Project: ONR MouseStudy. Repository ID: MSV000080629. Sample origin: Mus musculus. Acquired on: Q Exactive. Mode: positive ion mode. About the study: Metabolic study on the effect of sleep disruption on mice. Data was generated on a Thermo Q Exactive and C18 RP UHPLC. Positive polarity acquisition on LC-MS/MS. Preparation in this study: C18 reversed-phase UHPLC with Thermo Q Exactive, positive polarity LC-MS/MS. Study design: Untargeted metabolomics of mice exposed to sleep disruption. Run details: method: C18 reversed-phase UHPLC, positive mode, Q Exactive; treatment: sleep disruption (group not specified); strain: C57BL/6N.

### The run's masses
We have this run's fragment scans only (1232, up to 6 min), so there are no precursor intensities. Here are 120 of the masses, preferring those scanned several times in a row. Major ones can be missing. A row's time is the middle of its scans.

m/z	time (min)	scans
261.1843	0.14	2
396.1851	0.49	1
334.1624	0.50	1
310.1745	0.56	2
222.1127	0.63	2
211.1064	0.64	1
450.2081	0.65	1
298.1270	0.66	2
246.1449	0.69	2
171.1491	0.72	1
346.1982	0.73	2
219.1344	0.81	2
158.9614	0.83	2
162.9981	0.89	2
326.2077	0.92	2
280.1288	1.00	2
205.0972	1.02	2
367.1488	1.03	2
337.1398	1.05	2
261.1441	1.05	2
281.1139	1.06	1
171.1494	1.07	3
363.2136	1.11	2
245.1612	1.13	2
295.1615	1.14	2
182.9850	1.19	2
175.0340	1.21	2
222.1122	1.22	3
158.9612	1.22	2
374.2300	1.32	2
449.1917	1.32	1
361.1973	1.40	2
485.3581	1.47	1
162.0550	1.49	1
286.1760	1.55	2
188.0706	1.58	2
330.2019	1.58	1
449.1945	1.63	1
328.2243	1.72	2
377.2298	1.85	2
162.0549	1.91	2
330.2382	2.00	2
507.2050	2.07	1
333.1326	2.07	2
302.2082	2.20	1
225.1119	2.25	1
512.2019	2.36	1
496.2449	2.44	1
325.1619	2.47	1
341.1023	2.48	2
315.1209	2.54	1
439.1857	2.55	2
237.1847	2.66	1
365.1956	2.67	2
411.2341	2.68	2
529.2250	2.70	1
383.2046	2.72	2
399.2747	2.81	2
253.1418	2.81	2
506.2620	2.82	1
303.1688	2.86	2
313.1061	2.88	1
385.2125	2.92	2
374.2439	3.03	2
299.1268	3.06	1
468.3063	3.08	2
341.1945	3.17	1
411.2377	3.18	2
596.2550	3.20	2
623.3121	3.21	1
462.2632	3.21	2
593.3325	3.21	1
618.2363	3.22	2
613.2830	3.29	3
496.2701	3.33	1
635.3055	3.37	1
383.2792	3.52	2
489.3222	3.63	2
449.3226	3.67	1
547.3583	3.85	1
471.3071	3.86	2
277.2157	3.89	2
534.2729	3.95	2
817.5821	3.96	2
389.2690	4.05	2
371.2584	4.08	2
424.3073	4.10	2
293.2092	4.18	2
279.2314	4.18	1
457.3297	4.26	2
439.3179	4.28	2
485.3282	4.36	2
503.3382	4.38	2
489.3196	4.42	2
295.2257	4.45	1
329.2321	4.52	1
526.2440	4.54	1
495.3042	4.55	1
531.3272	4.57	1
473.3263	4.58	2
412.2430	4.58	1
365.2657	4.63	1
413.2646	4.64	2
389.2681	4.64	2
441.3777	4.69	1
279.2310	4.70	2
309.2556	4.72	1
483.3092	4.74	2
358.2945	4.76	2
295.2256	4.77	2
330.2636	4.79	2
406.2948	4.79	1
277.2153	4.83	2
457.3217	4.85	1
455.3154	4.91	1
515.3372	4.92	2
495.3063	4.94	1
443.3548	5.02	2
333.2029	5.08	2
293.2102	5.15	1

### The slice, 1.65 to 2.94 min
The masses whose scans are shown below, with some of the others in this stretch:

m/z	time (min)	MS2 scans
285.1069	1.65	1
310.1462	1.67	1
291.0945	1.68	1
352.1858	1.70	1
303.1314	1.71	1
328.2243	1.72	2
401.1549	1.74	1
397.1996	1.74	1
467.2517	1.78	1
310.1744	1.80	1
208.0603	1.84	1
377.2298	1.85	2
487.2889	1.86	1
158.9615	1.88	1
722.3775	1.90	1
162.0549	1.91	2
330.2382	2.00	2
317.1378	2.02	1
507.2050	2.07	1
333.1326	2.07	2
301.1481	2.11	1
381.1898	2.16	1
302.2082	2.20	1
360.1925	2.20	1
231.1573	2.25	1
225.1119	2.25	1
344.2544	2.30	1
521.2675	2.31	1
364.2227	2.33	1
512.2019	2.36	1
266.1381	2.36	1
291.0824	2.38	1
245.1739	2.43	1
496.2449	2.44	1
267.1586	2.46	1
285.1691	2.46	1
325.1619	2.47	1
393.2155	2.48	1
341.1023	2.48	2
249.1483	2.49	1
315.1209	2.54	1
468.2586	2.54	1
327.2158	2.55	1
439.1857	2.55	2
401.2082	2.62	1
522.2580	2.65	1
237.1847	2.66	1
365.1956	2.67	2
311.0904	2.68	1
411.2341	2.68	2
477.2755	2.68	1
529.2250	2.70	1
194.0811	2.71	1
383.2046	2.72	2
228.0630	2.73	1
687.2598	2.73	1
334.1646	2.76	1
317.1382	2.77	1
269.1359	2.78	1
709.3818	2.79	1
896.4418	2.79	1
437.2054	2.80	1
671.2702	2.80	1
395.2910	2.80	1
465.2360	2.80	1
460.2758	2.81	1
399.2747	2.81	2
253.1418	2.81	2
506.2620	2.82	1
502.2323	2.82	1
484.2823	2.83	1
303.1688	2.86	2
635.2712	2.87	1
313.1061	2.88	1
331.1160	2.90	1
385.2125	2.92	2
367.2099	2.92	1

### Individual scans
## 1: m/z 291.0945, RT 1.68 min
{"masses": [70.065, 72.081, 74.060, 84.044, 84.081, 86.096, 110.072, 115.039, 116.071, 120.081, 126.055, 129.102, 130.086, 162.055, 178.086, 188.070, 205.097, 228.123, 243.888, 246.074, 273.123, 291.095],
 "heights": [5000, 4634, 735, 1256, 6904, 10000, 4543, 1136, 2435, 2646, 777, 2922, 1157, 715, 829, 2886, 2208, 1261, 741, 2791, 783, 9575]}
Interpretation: Tentative composition C12H16N2NaO5+. (p = 0.53).
Annotated peaks: 291.095: C12H16N2NaO5+ precursor; 246.074: C11H13NNaO4+ (loss of CH3NO); 205.097: C11H13N2O2+ (loss of CH3NaO3); 188.070: C11H10NO2+; 178.086: C10H12NO2+; 162.055: C9H8NO2+; 130.086: C6H12NO2+; 129.102: C6H13N2O+; 126.055: C6H8NO2+; 120.081: C8H10N+; 116.071: C5H10NO2+; 115.039: C5H7O3+; 86.096: C5H12N+; 84.081: C5H10N+; 84.044: C4H6NO+; 74.060: C3H8NO+; 72.081: C4H10N+; 70.065: C4H8N+

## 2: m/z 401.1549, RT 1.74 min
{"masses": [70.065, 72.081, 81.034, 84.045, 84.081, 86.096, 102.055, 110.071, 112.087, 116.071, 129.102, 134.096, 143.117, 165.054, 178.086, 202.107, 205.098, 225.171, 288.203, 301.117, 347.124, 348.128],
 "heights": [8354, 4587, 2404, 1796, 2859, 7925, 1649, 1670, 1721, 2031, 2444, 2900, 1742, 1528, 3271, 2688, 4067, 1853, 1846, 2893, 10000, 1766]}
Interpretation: Mass differences fit 3 H2O to 347.124. Small ions: 134.096 C9H12N+, 129.102 C6H13N2O+, 116.071 C5H10NO2+, 112.087 C5H10N3+, 102.055 C4H8NO2+, 86.096 C5H12N+, 84.081 C5H10N+, 84.045 C4H6NO+, 72.081 C4H10N+, 70.065 C4H8N+. Candidate ion formulas, none certain: C17H25N2O9+, score 0.45.

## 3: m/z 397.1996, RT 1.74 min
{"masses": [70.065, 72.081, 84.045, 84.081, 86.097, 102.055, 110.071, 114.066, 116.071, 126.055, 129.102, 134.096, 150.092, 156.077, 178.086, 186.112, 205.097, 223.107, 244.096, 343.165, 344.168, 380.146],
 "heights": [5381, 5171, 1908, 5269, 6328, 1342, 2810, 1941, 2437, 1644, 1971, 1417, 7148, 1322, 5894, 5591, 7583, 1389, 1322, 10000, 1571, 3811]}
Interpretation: Likely formula C19H28N2O7 ([M+H]+, ion C19H29N2O7+). (p = 0.87).
Annotated peaks: 343.165: C19H23N2O4+ (loss of 3 H2O); 223.107: C11H15N2O3+; 205.097: C11H13N2O2+; 186.112: C9H16NO3+; 178.086: C10H12NO2+; 150.092: C9H12NO+; 134.096: C9H12N+; 129.102: C6H13N2O+; 126.055: C6H8NO2+; 116.071: C5H10NO2+; 102.055: C4H8NO2+; 86.097: C5H12N+; 84.081: C5H10N+; 84.045: C4H6NO+; 72.081: C4H10N+; 70.065: C4H8N+

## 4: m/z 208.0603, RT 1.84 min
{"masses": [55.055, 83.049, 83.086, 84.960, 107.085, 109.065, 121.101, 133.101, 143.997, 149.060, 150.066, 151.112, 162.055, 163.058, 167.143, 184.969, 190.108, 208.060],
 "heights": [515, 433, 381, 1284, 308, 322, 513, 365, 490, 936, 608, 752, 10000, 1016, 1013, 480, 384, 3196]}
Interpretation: Likely formula C10H9NO4 ([M+H]+, ion C10H10NO4+). (p = 0.90).
Annotated peaks: 208.060: C10H10NO4+ precursor; 162.055: C9H8NO2+ (loss of CH2O2); 149.060: C9H9O2+ (loss of CHNO2); 83.049: C5H7O+; 55.055: C4H7+

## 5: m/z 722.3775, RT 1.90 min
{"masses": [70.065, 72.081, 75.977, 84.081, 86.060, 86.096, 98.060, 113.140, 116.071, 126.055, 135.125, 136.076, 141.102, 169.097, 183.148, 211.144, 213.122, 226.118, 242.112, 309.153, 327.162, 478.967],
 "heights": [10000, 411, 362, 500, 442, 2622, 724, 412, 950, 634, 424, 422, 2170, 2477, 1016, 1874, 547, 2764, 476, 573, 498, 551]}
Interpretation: Small ions: 116.071 C5H10NO2+, 86.096 C5H12N+, 84.081 C5H10N+, 70.065 C4H8N+.

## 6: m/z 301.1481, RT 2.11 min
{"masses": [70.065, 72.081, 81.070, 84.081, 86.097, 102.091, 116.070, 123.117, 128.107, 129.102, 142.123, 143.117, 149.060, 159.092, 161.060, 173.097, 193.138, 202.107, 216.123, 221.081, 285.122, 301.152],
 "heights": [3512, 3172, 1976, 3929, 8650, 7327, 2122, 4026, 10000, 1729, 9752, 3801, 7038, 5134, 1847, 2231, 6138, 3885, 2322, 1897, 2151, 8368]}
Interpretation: Small ions: 159.092 C10H11N2+, 123.117 C9H15+, 116.070 C5H10NO2+, 86.097 C5H12N+, 84.081 C5H10N+, 81.070 C6H9+, 72.081 C4H10N+, 70.065 C4H8N+.

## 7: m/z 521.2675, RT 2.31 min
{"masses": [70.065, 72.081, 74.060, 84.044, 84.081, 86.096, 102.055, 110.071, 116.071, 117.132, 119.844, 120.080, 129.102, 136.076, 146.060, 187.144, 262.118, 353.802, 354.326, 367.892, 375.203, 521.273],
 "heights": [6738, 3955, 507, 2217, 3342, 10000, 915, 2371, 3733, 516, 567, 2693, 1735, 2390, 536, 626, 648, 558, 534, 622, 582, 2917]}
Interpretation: Tentative composition C24H37N6O7+. This scan alone may not settle the call. (p = 0.60).
Annotated peaks: 521.273: C24H37N6O7+ precursor; 375.203: C19H27N4O4+; 262.118: C13H16N3O3+; 187.144: C9H19N2O2+; 146.060: C9H8NO+; 136.076: C8H10NO+; 129.102: C6H13N2O+; 120.080: C8H10N+; 116.071: C5H10NO2+; 110.071: C5H8N3+; 102.055: C4H8NO2+; 86.096: C5H12N+; 84.081: C5H10N+; 84.044: C4H6NO+; 74.060: C3H8NO+; 72.081: C4H10N+; 70.065: C4H8N+

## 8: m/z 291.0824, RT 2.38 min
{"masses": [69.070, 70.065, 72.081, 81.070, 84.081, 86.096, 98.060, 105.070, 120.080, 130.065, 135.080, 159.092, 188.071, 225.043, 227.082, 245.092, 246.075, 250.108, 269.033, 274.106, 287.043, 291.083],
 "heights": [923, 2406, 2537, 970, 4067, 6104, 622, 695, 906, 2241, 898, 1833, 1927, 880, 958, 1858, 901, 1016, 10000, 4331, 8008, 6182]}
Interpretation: Small ions: 105.070 C8H9+, 86.096 C5H12N+, 84.081 C5H10N+, 81.070 C6H9+, 72.081 C4H10N+, 70.065 C4H8N+, 69.070 C5H9+.

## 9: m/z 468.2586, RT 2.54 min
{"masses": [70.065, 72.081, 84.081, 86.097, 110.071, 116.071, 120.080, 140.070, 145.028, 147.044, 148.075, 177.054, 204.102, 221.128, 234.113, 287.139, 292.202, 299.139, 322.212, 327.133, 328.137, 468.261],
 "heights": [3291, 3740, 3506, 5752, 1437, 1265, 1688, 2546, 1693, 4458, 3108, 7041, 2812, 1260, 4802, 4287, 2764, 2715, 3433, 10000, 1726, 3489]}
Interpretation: Small ions: 120.080 C8H10N+, 116.071 C5H10NO2+, 86.097 C5H12N+, 84.081 C5H10N+, 72.081 C4H10N+, 70.065 C4H8N+.

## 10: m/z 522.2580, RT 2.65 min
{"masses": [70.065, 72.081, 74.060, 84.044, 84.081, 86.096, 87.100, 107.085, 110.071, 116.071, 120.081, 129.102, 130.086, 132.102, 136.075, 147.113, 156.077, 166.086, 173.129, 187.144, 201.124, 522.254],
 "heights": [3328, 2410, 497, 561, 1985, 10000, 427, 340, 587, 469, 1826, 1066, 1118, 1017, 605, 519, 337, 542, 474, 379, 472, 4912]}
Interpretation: Tentative composition C27H37N3NaO6+. Another ion of the same compound would help confirm this. (p = 0.62).
Annotated peaks: 522.254: C27H37N3NaO6+ precursor; 201.124: C9H17N2O3+; 166.086: C9H12NO2+; 147.113: C6H15N2O2+; 136.075: C8H10NO+; 132.102: C6H14NO2+; 130.086: C6H12NO2+; 129.102: C6H13N2O+; 120.081: C8H10N+; 116.071: C5H10NO2+; 110.071: C5H8N3+; 86.096: C5H12N+; 84.081: C5H10N+; 84.044: C4H6NO+; 74.060: C3H8NO+; 72.081: C4H10N+; 70.065: C4H8N+

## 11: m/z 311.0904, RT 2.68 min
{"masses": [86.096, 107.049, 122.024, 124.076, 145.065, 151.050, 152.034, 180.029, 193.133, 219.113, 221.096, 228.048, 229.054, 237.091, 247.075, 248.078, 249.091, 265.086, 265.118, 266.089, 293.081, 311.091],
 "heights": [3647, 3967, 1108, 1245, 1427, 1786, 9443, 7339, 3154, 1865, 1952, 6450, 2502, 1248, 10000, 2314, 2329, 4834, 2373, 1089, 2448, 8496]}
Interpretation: Likely calcium adduct ion: CaC12H19N2O5+. (p = 0.54)

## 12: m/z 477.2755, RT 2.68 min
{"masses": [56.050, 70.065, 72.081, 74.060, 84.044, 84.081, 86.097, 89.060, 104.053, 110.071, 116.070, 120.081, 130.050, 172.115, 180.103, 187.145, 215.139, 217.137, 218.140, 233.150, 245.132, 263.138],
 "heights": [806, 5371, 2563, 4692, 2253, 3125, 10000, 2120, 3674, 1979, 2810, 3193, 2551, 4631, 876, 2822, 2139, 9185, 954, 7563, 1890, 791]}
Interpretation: [M+H]+ of C21H40N4O6S; a weak lead is CCC(C)C(NC(=O)C(N)CCSC)C(=O)NC(C(=O)NC(CC(C)C)C(=O)O)C(C)O or something close to it. (p = 0.52).
Annotated peaks: 233.150: C10H21N2O4+; 217.137: C10H21N2OS+; 215.139: C10H19N2O3+; 187.145: C9H19N2O2+; 180.103: C10H14NO2+; 172.115: C9H18NS+; 130.050: C5H8NO3+; 120.081: C8H10N+; 116.070: C5H10NO2+; 110.071: C5H8N3+; 104.053: C4H10NS+; 86.097: C5H12N+; 84.081: C5H10N+; 84.044: C4H6NO+; 74.060: C3H8NO+; 72.081: C4H10N+; 70.065: C4H8N+; 56.050: C3H6N+

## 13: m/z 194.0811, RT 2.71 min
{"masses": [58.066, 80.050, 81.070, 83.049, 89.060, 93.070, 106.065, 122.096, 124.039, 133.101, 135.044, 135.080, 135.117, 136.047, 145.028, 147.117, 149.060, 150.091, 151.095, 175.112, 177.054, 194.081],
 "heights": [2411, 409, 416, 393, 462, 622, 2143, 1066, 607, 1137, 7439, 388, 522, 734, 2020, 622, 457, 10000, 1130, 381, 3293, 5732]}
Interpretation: Tentative composition C10H12NO3+. (p = 0.54).
Annotated peaks: 194.081: C10H12NO3+ precursor; 177.054: C10H9O3+ (loss of NH3); 150.091: C9H12NO+ (loss of CO2); 149.060: C9H9O2+ (loss of CH3NO); 145.028: C9H5O2+; 135.044: C8H7O2+ (loss of C2H5NO); 124.039: C6H6NO2+ (loss of C4H6O); 122.096: C8H12N+ (loss of C2O3); 106.065: C7H8N+ (loss of C3H4O3); 93.070: C7H9+; 89.060: C4H9O2+; 81.070: C6H9+; 80.050: C5H6N+; 58.066: C3H8N+

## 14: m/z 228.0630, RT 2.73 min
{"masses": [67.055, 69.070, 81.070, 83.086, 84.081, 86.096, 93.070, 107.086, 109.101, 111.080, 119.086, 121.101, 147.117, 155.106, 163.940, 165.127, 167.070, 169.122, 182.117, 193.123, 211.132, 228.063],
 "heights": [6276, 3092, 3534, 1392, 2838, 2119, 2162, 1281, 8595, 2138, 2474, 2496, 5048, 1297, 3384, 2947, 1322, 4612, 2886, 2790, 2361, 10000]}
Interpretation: Composition C11H11NNaO3+; not identified further. Another ion of the same compound would help confirm this.

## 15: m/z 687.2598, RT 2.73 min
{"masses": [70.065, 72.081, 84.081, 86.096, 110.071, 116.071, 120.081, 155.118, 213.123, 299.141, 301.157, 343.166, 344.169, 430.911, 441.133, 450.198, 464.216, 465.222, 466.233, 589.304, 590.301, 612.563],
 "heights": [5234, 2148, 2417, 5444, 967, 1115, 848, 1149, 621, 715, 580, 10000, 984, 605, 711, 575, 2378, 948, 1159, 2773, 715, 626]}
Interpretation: Small ions: 155.118 C8H15N2O+, 120.081 C8H10N+, 116.071 C5H10NO2+, 86.096 C5H12N+, 84.081 C5H10N+, 72.081 C4H10N+, 70.065 C4H8N+.

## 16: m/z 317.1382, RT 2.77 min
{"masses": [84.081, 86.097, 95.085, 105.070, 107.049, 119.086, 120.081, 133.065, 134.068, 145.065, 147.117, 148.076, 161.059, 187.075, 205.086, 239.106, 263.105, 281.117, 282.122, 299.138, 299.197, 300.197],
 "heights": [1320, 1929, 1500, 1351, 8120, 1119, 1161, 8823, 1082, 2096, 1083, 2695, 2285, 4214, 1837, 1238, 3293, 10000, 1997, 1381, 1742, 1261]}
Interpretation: Mass differences fit 2 H2O to 281.117. Small ions: 147.117 C11H15+, 120.081 C8H10N+, 119.086 C9H11+, 105.070 C8H9+, 95.085 C7H11+, 86.097 C5H12N+, 84.081 C5H10N+.

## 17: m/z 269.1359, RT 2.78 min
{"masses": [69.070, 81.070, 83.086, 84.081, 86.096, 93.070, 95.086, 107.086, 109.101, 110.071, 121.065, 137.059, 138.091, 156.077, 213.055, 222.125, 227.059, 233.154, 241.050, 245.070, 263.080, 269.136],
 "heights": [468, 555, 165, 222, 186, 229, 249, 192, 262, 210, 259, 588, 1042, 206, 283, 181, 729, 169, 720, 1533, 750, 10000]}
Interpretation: Small ions: 110.071 C5H8N3+, 109.101 C8H13+, 107.086 C8H11+, 95.086 C7H11+, 93.070 C7H9+, 86.096 C5H12N+, 84.081 C5H10N+, 83.086 C6H11+, 81.070 C6H9+, 69.070 C5H9+.

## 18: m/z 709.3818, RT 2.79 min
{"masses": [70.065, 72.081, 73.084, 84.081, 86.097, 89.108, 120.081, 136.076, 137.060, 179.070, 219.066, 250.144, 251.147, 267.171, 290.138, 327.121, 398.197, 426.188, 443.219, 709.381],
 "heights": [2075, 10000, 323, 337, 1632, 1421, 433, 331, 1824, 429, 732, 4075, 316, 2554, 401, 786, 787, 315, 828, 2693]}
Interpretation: Small ions: 89.108 C4H13N2+, 86.097 C5H12N+, 72.081 C4H10N+, 70.065 C4H8N+.

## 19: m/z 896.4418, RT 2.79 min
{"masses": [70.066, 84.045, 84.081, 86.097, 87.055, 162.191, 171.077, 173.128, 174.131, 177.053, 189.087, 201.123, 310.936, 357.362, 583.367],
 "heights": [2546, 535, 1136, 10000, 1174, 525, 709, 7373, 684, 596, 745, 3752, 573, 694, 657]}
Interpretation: Tentative composition C39H62N9O15+. (p = 0.66).
Annotated peaks: 201.123: C9H17N2O3+; 189.087: C7H13N2O4+; 173.128: C8H17N2O2+; 171.077: C7H11N2O3+; 87.055: C3H7N2O+; 86.097: C5H12N+; 84.081: C5H10N+; 84.045: C4H6NO+; 70.066: C4H8N+

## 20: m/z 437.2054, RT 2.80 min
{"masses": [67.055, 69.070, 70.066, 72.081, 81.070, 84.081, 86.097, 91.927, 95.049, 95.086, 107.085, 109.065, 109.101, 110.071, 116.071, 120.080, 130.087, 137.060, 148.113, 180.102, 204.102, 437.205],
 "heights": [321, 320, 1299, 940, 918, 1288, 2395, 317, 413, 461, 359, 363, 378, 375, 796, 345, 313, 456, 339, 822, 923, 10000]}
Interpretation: Likely formula C23H30N2O5 ([M+Na]+, ion C23H30N2NaO5+). Another ion of the same compound would help confirm this. (p = 0.76).
Annotated peaks: 437.205: C23H30N2NaO5+ precursor; 204.102: C12H14NO2+; 180.102: C10H14NO2+; 148.113: C10H14N+; 137.060: C8H9O2+; 130.087: C6H12NO2+; 120.080: C8H10N+; 116.071: C5H10NO2+; 109.101: C8H13+; 109.065: C7H9O+; 107.085: C8H11+; 95.086: C7H11+; 95.049: C6H7O+; 86.097: C5H12N+; 84.081: C5H10N+; 81.070: C6H9+; 72.081: C4H10N+; 70.066: C4H8N+; 69.070: C5H9+; 67.055: C5H7+

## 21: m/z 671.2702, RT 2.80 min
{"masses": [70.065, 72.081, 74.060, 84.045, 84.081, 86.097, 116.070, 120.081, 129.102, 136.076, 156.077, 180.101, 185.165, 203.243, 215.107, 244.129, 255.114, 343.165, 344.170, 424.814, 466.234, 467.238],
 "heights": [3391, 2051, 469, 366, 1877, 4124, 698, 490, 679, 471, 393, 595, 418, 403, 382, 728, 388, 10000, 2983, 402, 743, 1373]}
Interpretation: Small ions: 116.070 C5H10NO2+, 86.097 C5H12N+, 84.081 C5H10N+, 72.081 C4H10N+, 70.065 C4H8N+.

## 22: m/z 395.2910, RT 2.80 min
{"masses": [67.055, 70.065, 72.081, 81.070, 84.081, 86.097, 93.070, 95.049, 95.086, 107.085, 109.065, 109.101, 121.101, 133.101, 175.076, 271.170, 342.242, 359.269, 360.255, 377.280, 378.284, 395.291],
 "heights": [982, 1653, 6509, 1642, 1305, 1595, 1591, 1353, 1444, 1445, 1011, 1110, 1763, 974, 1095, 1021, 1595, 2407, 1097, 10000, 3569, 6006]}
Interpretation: Likely formula C22H38N2O4 ([M+H]+, ion C22H39N2O4+). (p = 0.89).
Annotated peaks: 395.291: C22H39N2O4+ precursor; 377.280: C22H37N2O3+ (loss of H2O); 359.269: C22H35N2O2+ (loss of 2 H2O); 342.242: C22H32NO2+ (loss of 2 H2O + NH3); 175.076: C11H11O2+; 133.101: C10H13+; 121.101: C9H13+; 109.101: C8H13+; 109.065: C7H9O+; 107.085: C8H11+; 95.086: C7H11+; 95.049: C6H7O+; 93.070: C7H9+; 86.097: C5H12N+; 84.081: C5H10N+; 81.070: C6H9+; 72.081: C4H10N+; 70.065: C4H8N+; 67.055: C5H7+

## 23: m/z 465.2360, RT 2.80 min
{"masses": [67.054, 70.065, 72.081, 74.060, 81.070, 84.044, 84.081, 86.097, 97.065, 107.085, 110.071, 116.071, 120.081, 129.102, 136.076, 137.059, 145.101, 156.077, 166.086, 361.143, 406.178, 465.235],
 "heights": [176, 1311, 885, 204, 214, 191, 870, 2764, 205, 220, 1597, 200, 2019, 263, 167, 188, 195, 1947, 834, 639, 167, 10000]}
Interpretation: Likely formula C25H34N2O5 ([M+Na]+, ion C25H34N2NaO5+). Another ion of the same compound would help confirm this. (p = 0.71).
Annotated peaks: 465.235: C25H34N2NaO5+ precursor; 166.086: C9H12NO2+; 145.101: C11H13+; 137.059: C8H9O2+; 136.076: C8H10NO+; 129.102: C6H13N2O+; 120.081: C8H10N+; 116.071: C5H10NO2+; 107.085: C8H11+; 97.065: C6H9O+; 86.097: C5H12N+; 84.081: C5H10N+; 84.044: C4H6NO+; 81.070: C6H9+; 74.060: C3H8NO+; 72.081: C4H10N+; 70.065: C4H8N+; 67.054: C5H7+

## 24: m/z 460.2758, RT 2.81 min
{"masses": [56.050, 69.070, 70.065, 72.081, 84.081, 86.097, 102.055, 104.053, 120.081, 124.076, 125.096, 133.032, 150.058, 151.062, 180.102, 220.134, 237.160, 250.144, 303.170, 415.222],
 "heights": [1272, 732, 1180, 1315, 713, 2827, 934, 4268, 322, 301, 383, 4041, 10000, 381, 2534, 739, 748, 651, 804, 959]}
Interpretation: Tentative composition C23H42NO6S+. (p = 0.76).
Annotated peaks: 250.144: C14H20NO3+; 220.134: C13H18NO2+; 180.102: C10H14NO2+; 150.058: C5H12NO2S+; 133.032: C5H9O2S+; 104.053: C4H10NS+; 102.055: C4H8NO2+; 86.097: C5H12N+; 84.081: C5H10N+; 72.081: C4H10N+; 70.065: C4H8N+; 69.070: C5H9+; 56.050: C3H6N+

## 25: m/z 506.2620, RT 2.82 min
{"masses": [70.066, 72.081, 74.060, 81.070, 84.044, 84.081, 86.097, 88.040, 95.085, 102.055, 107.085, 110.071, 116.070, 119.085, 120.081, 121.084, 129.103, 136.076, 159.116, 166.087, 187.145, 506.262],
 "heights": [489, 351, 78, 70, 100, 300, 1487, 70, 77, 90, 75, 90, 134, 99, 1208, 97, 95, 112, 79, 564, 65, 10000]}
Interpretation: Small ions: 159.116 C12H15+, 129.103 C6H13N2O+, 120.081 C8H10N+, 119.085 C9H11+, 116.070 C5H10NO2+, 107.085 C8H11+, 102.055 C4H8NO2+, 95.085 C7H11+, 86.097 C5H12N+, 84.081 C5H10N+, 84.044 C4H6NO+, 74.060 C3H8NO+, 72.081 C4H10N+, 70.066 C4H8N+.

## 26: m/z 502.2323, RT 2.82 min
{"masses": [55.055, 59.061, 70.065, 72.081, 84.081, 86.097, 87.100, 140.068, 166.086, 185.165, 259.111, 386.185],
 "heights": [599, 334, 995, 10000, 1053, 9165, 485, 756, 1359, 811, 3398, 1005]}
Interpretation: Small ions: 86.097 C5H12N+, 84.081 C5H10N+, 72.081 C4H10N+, 70.065 C4H8N+, 55.055 C4H7+.

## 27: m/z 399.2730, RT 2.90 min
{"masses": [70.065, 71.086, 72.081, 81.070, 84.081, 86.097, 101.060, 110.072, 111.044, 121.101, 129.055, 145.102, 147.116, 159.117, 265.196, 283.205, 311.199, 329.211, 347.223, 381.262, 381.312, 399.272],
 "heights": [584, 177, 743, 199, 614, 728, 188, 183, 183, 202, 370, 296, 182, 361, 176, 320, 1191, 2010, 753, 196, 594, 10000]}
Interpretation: Small ions: 159.117 C12H15+, 147.116 C11H15+, 145.102 C11H13+, 121.101 C9H13+, 101.060 C5H9O2+, 86.097 C5H12N+, 84.081 C5H10N+, 81.070 C6H9+, 72.081 C4H10N+, 71.086 C5H11+, 70.065 C4H8N+.

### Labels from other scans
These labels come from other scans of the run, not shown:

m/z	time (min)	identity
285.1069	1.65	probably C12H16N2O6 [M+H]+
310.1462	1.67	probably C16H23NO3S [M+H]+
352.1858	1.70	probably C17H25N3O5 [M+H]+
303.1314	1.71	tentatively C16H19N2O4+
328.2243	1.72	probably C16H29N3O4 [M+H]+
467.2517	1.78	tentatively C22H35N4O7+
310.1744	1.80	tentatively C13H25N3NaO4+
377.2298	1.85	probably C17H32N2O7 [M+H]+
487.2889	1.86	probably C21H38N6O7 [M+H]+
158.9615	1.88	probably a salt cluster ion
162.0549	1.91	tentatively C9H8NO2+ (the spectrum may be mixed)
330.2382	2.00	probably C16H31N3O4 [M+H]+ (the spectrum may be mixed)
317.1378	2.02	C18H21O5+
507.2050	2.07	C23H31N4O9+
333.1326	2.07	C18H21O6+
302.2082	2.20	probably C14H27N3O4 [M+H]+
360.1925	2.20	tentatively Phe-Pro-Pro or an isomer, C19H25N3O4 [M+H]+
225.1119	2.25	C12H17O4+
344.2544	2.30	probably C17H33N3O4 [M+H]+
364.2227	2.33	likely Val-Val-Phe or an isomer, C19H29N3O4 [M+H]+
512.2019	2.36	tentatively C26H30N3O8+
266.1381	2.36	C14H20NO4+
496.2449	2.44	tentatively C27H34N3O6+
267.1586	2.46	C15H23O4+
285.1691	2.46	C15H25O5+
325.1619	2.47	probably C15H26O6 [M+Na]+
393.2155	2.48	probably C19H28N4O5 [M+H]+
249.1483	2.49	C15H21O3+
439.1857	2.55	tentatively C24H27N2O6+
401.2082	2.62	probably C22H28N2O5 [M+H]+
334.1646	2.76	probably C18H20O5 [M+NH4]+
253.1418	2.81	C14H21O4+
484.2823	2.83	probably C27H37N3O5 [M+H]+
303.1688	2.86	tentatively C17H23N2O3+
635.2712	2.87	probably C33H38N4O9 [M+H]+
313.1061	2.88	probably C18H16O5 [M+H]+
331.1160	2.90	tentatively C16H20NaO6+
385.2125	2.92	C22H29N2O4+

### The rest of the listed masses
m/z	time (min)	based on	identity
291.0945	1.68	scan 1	tentatively C12H16N2NaO5+
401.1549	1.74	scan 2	unknown
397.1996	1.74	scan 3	probably C19H28N2O7 [M+H]+
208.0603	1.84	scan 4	probably C10H9NO4 [M+H]+
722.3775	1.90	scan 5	unknown
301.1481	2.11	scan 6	unknown
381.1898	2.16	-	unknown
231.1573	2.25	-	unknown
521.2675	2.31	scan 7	tentatively C24H37N6O7+
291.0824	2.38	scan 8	unknown
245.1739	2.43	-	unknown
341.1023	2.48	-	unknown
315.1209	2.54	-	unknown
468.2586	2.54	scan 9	unknown
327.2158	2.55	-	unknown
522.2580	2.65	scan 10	tentatively C27H37N3NaO6+
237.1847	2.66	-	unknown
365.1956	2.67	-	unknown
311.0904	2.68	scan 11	probably a calcium adduct ion
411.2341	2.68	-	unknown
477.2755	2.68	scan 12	tentatively CCC(C)C(NC(=O)C(N)CCSC)C(=O)NC(C(=O)NC(CC(C)C)C(=O)O)C(C)O or an isomer, C21H40N4O6S [M+H]+
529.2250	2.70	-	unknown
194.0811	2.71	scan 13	tentatively C10H12NO3+
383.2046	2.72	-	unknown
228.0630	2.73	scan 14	probably C11H11NNaO3+
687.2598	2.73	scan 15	unknown
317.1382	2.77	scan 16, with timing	probably [M+H]+ of the molecule that gives 334.1646 (C18H20O5)
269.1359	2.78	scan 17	unknown
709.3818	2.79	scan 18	unknown
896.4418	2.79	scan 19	tentatively C39H62N9O15+
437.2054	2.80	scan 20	probably C23H30N2O5 [M+Na]+
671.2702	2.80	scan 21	unknown
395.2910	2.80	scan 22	probably C22H38N2O4 [M+H]+
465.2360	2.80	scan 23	probably C25H34N2O5 [M+Na]+
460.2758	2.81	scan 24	tentatively C23H42NO6S+
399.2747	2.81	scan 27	unknown
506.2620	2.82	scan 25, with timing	probably [M+Na]+ of the molecule that gives 484.2823 (C27H37N3O5)
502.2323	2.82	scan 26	unknown
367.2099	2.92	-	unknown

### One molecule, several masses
- At 2.76 min, 2 masses probably come from one molecule, C18H20O5: 334.1646 [M+NH4]+ and 317.1382 [M+H]+.
- At 2.83 min, 2 masses probably come from one molecule, C27H37N3O5: 484.2823 [M+H]+ and 506.2620 [M+Na]+.